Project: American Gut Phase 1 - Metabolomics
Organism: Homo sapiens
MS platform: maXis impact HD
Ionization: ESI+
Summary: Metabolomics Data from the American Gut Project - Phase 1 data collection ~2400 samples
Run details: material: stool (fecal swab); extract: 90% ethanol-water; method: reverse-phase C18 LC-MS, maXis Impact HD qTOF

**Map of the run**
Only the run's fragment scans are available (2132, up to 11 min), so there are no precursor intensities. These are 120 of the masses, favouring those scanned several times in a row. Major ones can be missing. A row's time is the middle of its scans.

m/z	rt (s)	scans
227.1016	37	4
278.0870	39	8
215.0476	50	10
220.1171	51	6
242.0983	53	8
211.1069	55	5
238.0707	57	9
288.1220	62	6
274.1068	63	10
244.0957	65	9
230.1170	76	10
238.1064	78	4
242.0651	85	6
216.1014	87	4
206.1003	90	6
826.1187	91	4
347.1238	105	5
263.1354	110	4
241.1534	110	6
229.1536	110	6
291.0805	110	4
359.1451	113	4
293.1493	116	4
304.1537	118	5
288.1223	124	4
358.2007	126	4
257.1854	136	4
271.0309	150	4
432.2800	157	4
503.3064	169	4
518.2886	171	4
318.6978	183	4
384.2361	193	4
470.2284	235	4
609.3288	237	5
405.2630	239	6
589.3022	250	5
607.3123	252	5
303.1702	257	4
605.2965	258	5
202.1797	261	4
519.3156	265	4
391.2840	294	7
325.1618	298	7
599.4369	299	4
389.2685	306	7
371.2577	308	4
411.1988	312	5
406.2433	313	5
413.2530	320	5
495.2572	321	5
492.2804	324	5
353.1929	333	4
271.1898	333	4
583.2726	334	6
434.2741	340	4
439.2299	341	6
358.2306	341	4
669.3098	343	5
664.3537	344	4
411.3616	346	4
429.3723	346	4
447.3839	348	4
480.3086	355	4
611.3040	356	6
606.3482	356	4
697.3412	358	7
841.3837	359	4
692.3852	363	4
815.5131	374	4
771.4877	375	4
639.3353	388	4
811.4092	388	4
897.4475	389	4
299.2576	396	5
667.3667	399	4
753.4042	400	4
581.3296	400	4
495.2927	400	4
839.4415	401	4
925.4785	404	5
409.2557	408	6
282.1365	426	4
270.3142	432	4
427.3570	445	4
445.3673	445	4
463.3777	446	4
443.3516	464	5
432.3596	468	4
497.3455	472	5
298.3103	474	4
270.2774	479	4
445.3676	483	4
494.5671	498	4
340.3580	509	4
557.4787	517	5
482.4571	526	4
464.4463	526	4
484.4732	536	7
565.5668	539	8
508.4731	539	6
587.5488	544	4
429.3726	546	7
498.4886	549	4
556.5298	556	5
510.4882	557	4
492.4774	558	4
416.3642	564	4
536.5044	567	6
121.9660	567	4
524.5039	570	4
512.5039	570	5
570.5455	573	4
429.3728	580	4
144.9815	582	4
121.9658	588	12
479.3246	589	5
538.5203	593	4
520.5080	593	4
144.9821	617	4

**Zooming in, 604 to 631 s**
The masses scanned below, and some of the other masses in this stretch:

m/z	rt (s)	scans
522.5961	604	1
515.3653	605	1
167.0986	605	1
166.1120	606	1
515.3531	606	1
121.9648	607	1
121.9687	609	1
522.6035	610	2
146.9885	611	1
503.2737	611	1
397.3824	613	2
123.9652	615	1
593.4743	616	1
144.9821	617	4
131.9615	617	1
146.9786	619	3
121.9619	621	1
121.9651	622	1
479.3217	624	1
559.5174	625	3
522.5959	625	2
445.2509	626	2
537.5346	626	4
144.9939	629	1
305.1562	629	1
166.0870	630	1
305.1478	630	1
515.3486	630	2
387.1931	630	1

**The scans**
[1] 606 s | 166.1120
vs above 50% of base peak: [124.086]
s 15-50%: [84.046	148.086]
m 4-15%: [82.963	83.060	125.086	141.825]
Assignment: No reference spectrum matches. No formula scored well.

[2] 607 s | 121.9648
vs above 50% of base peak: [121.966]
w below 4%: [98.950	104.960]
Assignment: Likely inorganic or metal-containing ion. This scan alone may not settle the call.

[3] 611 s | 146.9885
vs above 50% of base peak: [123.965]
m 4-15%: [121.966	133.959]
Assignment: Likely inorganic or metal-containing ion.

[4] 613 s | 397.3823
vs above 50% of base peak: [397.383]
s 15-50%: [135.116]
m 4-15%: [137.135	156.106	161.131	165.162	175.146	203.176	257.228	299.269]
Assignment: Best ion formula, uncertain: C29H49+.

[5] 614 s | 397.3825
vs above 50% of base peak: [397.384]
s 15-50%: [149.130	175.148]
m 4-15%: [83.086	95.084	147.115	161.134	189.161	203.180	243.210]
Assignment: Best ion formula, uncertain: C29H49+.

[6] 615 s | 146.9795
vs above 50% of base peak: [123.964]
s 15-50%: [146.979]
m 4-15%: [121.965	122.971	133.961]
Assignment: Likely inorganic or metal-containing ion.

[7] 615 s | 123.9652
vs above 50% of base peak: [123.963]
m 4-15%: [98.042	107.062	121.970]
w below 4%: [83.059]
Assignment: Likely inorganic or metal-containing ion. This scan alone may not settle the call.

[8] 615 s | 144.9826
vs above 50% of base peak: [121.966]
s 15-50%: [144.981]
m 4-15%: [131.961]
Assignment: Likely inorganic or metal-containing ion.

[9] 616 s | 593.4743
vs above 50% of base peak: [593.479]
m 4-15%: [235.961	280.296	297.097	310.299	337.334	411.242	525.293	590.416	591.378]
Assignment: Best ion formula, uncertain: C36H65O6+. This scan alone may not settle the call.

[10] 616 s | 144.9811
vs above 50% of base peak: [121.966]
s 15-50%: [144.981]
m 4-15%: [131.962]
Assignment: Likely inorganic or metal-containing ion.

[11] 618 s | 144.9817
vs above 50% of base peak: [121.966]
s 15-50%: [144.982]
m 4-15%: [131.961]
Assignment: Likely inorganic or metal-containing ion.

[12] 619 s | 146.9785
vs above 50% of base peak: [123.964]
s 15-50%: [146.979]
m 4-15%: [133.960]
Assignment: Likely inorganic or metal-containing ion.

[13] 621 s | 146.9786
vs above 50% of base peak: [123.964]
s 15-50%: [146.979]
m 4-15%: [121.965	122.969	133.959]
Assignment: Likely inorganic or metal-containing ion.

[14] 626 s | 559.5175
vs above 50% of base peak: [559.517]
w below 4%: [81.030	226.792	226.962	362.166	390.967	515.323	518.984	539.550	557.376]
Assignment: Best ion formula, uncertain: C34H68N2NaO2+. This ion alone may not settle the call.

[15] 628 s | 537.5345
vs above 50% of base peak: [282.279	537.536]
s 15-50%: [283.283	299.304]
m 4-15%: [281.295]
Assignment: Tentatively N-[2-(hexadecanoylamino)ethyl]hexadecanamide, CCCCCCCCCCCCCCCC(=O)NCCNC(=O)CCCCCCCCCCCCCCC or a related isomer (C34H68N2O2, [M+H]+). Class: Fatty Acyls.
Annotated peaks: 281.295 C18H37N2+ | 282.279 C18H36NO+ | 299.304 C18H39N2O+ | 537.536 C34H69N2O2+ (precursor)

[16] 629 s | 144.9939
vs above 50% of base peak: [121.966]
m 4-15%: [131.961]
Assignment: Likely inorganic or metal-containing ion.

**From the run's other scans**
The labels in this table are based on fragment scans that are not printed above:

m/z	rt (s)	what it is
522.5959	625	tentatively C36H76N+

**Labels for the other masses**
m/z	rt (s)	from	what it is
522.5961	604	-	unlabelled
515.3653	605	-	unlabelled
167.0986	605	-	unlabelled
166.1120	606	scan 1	unlabelled
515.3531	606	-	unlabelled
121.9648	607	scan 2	probably an inorganic or metal-containing ion
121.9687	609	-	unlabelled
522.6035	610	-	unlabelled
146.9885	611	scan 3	probably an inorganic or metal-containing ion
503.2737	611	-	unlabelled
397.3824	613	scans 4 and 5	tentatively C29H49+
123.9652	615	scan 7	probably an inorganic or metal-containing ion
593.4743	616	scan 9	tentatively C36H65O6+
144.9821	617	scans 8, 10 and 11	probably an inorganic or metal-containing ion
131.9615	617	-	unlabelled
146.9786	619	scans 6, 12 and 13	probably an inorganic or metal-containing ion
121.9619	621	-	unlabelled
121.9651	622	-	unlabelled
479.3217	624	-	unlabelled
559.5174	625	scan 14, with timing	probably [M+Na]+ of the molecule that gives 537.5346 (tentatively N-[2-(hexadecanoylamino)ethyl]hexadecanamide or an isomer), usually a lab contaminant
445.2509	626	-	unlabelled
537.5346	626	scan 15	tentatively N-[2-(hexadecanoylamino)ethyl]hexadecanamide or an isomer, C34H68N2O2 [M+H]+, usually a lab contaminant
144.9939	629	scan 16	probably an inorganic or metal-containing ion
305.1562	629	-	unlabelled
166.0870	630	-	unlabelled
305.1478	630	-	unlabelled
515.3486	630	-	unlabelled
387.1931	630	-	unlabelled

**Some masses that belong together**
- At 626 s, 2 masses probably come from one molecule, tentatively N-[2-(hexadecanoylamino)ethyl]hexadecanamide or an isomer (C34H68N2O2), usually a lab contaminant: 537.5346 [M+H]+ and 559.5174 [M+Na]+.